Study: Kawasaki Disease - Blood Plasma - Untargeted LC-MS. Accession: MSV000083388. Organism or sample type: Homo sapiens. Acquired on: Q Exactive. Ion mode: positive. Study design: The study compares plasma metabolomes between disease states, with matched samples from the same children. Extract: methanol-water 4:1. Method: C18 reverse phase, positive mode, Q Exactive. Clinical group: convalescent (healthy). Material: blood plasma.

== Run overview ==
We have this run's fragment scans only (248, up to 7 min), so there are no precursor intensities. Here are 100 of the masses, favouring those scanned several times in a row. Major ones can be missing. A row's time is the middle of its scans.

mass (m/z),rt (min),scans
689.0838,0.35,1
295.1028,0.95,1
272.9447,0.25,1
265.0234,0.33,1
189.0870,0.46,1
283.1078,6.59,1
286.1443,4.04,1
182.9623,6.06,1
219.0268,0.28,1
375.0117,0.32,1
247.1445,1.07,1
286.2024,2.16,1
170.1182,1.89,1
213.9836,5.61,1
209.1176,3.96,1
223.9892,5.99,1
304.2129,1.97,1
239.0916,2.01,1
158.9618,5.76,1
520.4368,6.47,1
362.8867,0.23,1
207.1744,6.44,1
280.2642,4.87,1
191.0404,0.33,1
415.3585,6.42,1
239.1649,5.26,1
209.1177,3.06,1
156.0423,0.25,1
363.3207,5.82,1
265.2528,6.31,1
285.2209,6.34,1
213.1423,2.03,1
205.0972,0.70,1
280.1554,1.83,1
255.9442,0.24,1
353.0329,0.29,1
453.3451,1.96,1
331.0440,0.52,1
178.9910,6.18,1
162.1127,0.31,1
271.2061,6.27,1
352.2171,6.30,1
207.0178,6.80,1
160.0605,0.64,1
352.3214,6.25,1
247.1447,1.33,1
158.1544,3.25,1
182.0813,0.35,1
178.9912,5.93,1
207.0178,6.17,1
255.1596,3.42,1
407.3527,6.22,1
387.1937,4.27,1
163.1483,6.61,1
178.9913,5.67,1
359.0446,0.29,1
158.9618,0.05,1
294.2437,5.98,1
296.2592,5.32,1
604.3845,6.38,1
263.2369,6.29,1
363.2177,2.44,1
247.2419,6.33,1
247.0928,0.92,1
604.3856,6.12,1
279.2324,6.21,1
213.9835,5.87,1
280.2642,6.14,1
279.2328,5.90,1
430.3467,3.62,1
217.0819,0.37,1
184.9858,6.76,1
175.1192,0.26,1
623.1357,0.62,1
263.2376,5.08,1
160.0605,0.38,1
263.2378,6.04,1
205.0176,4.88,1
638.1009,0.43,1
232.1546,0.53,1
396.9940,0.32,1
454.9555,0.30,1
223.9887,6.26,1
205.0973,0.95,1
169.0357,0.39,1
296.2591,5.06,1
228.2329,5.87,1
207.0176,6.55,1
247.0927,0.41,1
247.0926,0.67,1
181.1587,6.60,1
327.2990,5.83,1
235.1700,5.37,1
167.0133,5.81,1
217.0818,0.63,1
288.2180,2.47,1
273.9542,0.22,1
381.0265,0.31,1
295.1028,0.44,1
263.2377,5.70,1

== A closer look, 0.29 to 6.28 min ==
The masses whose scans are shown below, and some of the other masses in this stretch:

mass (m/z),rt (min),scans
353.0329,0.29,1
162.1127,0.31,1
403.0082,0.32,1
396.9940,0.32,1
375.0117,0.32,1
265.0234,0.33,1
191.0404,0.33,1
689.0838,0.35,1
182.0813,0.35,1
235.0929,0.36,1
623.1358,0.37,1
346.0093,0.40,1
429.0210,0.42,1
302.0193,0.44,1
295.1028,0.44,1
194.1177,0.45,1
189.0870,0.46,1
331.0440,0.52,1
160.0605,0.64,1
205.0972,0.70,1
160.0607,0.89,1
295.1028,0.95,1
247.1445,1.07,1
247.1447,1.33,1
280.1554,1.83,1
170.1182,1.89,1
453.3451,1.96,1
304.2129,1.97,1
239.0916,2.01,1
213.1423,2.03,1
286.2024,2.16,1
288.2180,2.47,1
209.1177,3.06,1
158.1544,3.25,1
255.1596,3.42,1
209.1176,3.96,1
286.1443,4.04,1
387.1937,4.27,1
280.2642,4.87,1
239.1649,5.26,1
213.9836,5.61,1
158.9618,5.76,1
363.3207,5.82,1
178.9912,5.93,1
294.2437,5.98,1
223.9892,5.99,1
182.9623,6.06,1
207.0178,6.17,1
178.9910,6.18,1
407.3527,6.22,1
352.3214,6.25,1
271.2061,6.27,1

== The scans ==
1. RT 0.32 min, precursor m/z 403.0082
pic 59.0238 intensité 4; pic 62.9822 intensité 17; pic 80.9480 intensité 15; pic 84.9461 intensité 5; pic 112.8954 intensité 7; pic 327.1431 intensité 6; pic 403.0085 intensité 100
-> Likely inorganic or metal-containing ion. (p = 0.80)

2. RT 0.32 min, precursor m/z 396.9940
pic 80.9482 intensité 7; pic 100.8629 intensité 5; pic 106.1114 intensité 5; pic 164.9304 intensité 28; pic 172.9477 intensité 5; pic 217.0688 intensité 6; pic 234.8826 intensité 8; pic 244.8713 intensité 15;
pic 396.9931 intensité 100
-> Likely inorganic or metal-containing ion. (p = 0.65)

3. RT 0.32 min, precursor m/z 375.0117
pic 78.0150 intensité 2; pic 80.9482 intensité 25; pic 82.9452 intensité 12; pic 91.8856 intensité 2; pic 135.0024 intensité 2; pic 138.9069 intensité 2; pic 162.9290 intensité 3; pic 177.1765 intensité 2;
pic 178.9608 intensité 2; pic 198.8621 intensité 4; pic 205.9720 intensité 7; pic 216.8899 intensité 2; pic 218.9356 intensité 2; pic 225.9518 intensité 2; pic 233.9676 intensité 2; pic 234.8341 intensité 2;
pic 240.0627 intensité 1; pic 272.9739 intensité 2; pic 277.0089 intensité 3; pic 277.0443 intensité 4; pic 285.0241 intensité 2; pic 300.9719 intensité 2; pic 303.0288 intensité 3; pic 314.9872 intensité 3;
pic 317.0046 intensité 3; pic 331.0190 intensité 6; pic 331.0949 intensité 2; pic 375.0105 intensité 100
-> Likely inorganic or metal-containing ion. (p = 0.65)

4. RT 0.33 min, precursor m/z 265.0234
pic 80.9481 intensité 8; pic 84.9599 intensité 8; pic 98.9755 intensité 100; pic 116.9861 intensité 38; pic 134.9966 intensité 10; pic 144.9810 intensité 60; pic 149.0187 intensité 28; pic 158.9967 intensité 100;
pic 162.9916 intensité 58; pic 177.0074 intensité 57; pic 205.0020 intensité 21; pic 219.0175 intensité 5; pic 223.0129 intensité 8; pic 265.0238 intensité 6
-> Probably not a sample metabolite as such: calcium adduct ion, CaC7H13O8+. (p = 0.92)

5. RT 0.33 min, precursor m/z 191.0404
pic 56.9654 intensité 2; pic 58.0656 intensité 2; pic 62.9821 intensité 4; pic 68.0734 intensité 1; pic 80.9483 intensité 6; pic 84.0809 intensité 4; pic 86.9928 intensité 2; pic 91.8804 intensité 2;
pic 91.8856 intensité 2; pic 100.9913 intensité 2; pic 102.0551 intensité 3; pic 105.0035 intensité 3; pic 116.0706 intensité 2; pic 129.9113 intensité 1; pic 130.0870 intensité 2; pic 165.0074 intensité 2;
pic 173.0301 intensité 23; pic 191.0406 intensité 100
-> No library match. No confident formula. Precursor loses H2O to 173.0301.

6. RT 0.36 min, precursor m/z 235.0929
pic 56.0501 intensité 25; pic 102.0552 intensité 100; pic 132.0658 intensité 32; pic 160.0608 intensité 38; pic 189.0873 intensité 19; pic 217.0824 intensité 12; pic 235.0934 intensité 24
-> Likely Ethylenediaminetriacetic acid, O=C(O)CNCCN(CC(=O)O)CC(=O)O (C8H14N2O6, [M+H]+). (p = 0.71).
Chance of each structure for C8H14N2O6 [M+H]+:
Ethylenediaminetriacetic acid, O=C(O)CNCCN(CC(=O)O)CC(=O)O (71%)
not listed (29%)
Peaks:
56.0501 C3H6N+
102.0552 C4H8NO2+ from *CCNCC(=O)O
132.0658 C5H10NO3+
160.0608 C6H10NO4+ from *CCN(CC(=O)O)CC(=O)O
189.0873 C7H13N2O4+
217.0824 C8H13N2O5+
235.0934 precursor

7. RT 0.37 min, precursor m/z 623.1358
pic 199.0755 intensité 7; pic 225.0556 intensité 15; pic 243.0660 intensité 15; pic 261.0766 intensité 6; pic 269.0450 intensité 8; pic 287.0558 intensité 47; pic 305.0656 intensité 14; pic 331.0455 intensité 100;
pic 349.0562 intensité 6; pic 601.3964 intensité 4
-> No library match. Candidate ion formulas, none certain: C26H27N2O16+ 0.30; C38H23O9+ 0.17; C29H28NaO14+ 0.13.

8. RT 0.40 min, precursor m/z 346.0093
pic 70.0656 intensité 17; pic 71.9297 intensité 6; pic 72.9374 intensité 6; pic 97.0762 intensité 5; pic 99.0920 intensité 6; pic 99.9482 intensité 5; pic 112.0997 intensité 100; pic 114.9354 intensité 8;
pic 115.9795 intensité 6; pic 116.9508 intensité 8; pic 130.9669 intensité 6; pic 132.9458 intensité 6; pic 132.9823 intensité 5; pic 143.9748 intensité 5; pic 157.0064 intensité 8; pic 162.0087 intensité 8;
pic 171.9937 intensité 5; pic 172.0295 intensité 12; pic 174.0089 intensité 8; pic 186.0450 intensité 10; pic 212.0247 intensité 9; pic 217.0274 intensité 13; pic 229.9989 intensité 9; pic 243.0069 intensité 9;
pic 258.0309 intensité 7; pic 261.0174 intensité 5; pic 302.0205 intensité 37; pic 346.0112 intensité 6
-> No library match. No confident formula. Precursor loses CO2 to 302.0205. Fragments with one fitting formula: 99.0920 C5H11N2+, 97.0762 C5H9N2+, 70.0656 C4H8N+. Commonly read as 70.0656 (proline immonium), though other structures fit.

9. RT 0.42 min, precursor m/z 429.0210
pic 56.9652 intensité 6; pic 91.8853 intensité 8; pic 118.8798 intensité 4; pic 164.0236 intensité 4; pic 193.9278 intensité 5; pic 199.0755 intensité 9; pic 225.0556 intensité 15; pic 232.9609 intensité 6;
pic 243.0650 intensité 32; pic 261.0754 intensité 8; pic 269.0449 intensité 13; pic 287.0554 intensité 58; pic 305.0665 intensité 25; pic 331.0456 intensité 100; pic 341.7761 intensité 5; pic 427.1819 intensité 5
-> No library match. Candidate ion formulas, none certain: C10H15N4O11P2+ 0.60. The first would be C10H14N4O11P2 as [M+H]+. If C10H15N4O11P2+: fragment formulas: 331.0456 C10H12N4O7P+, 305.0665 C9H14N4O6P+, 287.0554 C9H12N4O5P+, 261.0754 C8H14N4O4P+, 243.0650 C8H12N4O3P+. Precursor loses H3PO4 to 331.0456.

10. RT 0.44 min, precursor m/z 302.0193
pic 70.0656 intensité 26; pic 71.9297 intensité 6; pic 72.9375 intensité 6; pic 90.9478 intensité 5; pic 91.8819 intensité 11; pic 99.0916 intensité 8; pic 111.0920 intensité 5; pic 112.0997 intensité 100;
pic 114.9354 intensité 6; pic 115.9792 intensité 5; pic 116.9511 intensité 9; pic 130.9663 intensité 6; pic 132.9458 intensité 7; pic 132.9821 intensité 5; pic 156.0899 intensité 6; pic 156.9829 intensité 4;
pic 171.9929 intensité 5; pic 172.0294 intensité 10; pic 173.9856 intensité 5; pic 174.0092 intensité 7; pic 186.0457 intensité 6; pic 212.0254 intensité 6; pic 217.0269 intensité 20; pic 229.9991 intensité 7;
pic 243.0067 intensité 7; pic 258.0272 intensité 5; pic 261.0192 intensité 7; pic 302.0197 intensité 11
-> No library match. No confident formula. Fragments with one fitting formula: 99.0916 C5H11N2+, 70.0656 C4H8N+. Commonly read as 70.0656 (proline immonium), though other structures fit.

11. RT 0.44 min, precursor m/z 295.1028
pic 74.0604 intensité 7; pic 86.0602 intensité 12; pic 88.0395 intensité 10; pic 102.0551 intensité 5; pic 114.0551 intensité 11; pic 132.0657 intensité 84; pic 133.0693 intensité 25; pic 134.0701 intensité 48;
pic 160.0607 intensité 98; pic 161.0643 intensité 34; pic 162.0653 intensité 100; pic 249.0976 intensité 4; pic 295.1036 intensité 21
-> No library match. No confident formula. Fragments with one fitting formula: 132.0657 C5H10NO3+, 114.0551 C5H8NO2+, 88.0395 C3H6NO2+, 86.0602 C4H8NO+, 74.0604 C3H8NO+.

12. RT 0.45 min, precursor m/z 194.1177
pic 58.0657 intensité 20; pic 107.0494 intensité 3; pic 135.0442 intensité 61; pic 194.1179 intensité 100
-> [M]+ of C11H16NO2; best candidate, uncertain: (4-carboxyphenyl)methyl-trimethylazanium, C[N+](C)(C)Cc1ccc(C(=O)O)cc1. (p = 0.58).
Chance of each structure for C11H16NO2 [M]+:
(4-carboxyphenyl)methyl-trimethylazanium, C[N+](C)(C)Cc1ccc(C(=O)O)cc1 (58%)
(3-carboxyphenyl)methyl-trimethylazanium, C[N+](C)(C)Cc1cccc(C(=O)O)c1 (6%)
not listed (36%)
Peaks:
58.0657 C3H8N+
107.0494 C7H7O+
135.0442 C8H7O2+
194.1179 precursor

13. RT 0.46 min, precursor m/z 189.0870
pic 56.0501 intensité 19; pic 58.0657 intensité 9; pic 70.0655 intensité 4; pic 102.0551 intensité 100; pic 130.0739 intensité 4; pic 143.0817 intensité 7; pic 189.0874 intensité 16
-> [M+H]+ of C7H12N2O4; best candidate, uncertain: 2-[3-(carboxymethyl)imidazolidin-1-yl]acetic acid, O=C(O)CN1CCN(CC(=O)O)C1. (p = 0.63). Likely class: Carboxylic acids and derivatives.
Chance of each structure for C7H12N2O4 [M+H]+:
2-[3-(carboxymethyl)imidazolidin-1-yl]acetic acid, O=C(O)CN1CCN(CC(=O)O)C1 (63%)
not listed (37%)
Peaks:
56.0501 C3H6N+
58.0657 C3H8N+
70.0655 C4H8N+
102.0551 C4H8NO2+
143.0817 C6H11N2O2+
189.0874 precursor

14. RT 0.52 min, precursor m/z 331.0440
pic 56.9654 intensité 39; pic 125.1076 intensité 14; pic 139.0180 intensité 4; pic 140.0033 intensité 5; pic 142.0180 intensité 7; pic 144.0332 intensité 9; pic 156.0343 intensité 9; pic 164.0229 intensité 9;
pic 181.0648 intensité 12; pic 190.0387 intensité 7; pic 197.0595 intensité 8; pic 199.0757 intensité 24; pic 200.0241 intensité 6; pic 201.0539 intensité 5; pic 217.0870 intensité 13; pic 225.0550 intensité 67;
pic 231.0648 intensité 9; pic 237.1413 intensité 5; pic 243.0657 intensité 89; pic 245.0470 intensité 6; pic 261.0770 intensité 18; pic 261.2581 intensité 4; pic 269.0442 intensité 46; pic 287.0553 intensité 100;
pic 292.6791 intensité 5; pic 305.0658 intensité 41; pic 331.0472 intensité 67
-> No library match. Candidate ion formulas, none certain: C10H12N4O7P+ 0.39. Precursor loses CO2 to 287.0553. Fragments with one fitting formula: 125.1076 C7H13N2+.

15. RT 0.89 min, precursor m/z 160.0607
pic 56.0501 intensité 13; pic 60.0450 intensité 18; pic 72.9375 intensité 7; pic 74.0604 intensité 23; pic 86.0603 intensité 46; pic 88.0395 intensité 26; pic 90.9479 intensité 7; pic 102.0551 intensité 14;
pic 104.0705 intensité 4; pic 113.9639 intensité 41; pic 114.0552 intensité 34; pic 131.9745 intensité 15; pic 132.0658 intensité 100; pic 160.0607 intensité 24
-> Tentative composition C6H10NO4+. Possibly formed in the source. (p = 0.75).
Peaks:
56.0501 C3H6N+
60.0450 C2H6NO+
74.0604 C3H8NO+
86.0603 C4H8NO+
88.0395 C3H6NO2+
102.0551 C4H8NO2+
104.0705 C4H10NO2+
114.0552 C5H8NO2+
132.0658 C5H10NO3+
160.0607 precursor

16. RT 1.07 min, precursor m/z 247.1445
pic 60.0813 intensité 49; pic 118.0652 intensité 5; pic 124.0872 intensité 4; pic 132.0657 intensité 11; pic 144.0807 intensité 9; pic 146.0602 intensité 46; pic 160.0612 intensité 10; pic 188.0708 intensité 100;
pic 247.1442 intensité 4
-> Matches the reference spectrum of Hypaphorine. Formula C14H18N2O2, ion [M+H]+, structure C[N+](C)(C)C(Cc1c[nH]c2ccccc12)C(=O)[O-]. Class: Organic acids and derivatives / Carboxylic acids and derivatives.
Peaks:
60.0813 C3H10N+ protonated trimethylamine
118.0652 C8H8N+ from *c1c[nH]c2ccccc12
144.0807 C10H10N+
146.0602 C9H8NO+
188.0708 C11H10NO2+
247.1442 precursor

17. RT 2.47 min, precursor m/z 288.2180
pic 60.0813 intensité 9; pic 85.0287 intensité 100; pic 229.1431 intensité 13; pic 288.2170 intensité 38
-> Ion formula C15H30NO4+; adduct and structure open. (p = 1.00). Likely class: Fatty Acyls.
Peaks:
60.0813 C3H10N+
85.0287 C4H5O2+
229.1431 C12H21O4+
288.2170 precursor

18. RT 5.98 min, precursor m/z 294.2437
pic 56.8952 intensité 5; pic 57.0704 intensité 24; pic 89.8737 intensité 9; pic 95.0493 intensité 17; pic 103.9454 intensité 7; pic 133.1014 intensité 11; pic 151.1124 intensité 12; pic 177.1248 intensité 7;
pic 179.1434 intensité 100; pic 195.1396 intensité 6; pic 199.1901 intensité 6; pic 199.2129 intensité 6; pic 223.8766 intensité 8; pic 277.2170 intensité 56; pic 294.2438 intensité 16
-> Ion formula C18H32NO2+; adduct and structure open. (p = 0.99).
Peaks:
57.0704 C4H9+
95.0493 C6H7O+
133.1014 C10H13+
151.1124 C10H15O+
179.1434 C12H19O+
277.2170 C18H29O2+
294.2438 precursor

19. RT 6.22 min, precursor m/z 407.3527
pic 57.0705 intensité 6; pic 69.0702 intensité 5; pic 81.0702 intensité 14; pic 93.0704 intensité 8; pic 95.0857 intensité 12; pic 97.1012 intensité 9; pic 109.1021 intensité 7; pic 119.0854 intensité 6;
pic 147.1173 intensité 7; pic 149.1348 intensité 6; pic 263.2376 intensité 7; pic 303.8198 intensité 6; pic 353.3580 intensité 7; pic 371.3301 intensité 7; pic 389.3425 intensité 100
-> Ion formula C26H47O3+; adduct and structure open. (p = 0.99).
Peaks:
57.0705 C4H9+
69.0702 C5H9+
81.0702 C6H9+
93.0704 C7H9+
95.0857 C7H11+
97.1012 C7H13+
109.1021 C8H13+
119.0854 C9H11+
147.1173 C11H15+
263.2376 C18H31O+
371.3301 C26H43O+
389.3425 C26H45O2+

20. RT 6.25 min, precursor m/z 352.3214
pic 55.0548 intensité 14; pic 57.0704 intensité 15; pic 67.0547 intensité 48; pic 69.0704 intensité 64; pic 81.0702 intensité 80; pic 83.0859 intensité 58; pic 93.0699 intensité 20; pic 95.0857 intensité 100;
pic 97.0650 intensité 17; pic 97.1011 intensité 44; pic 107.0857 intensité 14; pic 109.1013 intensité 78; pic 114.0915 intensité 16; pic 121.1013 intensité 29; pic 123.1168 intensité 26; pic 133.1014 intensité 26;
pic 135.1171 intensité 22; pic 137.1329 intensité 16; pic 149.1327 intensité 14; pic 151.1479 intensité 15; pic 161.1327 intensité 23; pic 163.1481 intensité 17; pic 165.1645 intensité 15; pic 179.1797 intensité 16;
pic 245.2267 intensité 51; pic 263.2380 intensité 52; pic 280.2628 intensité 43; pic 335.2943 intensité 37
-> Ion formula C22H42NO2+; adduct and structure open. (p = 0.98).
Peaks:
55.0548 C4H7+
57.0704 C4H9+
67.0547 C5H7+
69.0704 C5H9+
81.0702 C6H9+
83.0859 C6H11+
93.0699 C7H9+
95.0857 C7H11+
97.0650 C6H9O+
97.1011 C7H13+
107.0857 C8H11+
109.1013 C8H13+
121.1013 C9H13+
123.1168 C9H15+
133.1014 C10H13+
135.1171 C10H15+
137.1329 C10H17+
149.1327 C11H17+
151.1479 C11H19+
161.1327 C12H17+
163.1481 C12H19+
165.1645 C12H21+
179.1797 C13H23+
263.2380 C18H31O+
280.2628 C18H34NO+
335.2943 C22H39O2+

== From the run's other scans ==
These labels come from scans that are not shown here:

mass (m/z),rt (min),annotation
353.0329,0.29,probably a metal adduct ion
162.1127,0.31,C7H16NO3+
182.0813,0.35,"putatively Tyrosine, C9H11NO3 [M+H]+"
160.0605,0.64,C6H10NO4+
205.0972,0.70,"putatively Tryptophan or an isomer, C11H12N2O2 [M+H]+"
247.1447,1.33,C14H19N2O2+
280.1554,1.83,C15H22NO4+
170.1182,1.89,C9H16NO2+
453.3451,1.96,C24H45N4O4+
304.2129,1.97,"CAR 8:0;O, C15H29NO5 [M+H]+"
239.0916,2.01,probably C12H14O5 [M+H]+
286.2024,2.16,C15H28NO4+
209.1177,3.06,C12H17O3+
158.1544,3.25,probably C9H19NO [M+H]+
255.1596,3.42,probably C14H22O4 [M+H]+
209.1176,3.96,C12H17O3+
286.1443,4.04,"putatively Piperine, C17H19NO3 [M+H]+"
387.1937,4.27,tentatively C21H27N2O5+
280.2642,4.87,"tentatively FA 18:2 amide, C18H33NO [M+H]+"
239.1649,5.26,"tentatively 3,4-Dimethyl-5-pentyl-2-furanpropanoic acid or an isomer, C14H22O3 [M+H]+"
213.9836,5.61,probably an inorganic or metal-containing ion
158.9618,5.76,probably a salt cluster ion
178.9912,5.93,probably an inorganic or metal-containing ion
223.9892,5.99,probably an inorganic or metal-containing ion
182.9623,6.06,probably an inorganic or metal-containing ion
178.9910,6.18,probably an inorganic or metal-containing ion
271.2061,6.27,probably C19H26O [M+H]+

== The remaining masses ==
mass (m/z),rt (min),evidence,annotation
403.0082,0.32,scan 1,probably an inorganic or metal-containing ion
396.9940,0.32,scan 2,probably an inorganic or metal-containing ion
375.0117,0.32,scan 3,probably an inorganic or metal-containing ion
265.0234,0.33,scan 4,probably a calcium adduct ion
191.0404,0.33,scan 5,no label
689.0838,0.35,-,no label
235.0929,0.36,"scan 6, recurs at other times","likely Ethylenediaminetriacetic acid, C8H14N2O6 [M+H]+ (perhaps background, or a peak's tail)"
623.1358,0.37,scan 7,no label
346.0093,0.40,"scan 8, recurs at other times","no label (perhaps background, or a peak's tail)"
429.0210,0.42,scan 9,no label
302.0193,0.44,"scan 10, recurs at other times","no label (perhaps background, or a peak's tail)"
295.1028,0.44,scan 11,no label
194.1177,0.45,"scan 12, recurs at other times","tentatively (4-carboxyphenyl)methyl-trimethylazanium, C11H16NO2 [M]+, usually a lab contaminant (perhaps background, or a peak's tail)"
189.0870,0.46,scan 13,"tentatively 2-[3-(carboxymethyl)imidazolidin-1-yl]acetic acid, C7H12N2O4 [M+H]+"
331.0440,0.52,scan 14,no label
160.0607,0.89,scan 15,tentatively C6H10NO4+
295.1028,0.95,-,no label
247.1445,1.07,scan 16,"putatively Hypaphorine, C14H18N2O2 [M+H]+"
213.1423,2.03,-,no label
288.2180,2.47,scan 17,C15H30NO4+
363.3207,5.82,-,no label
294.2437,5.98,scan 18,C18H32NO2+
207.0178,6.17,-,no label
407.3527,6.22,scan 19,C26H47O3+
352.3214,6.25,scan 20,C22H42NO2+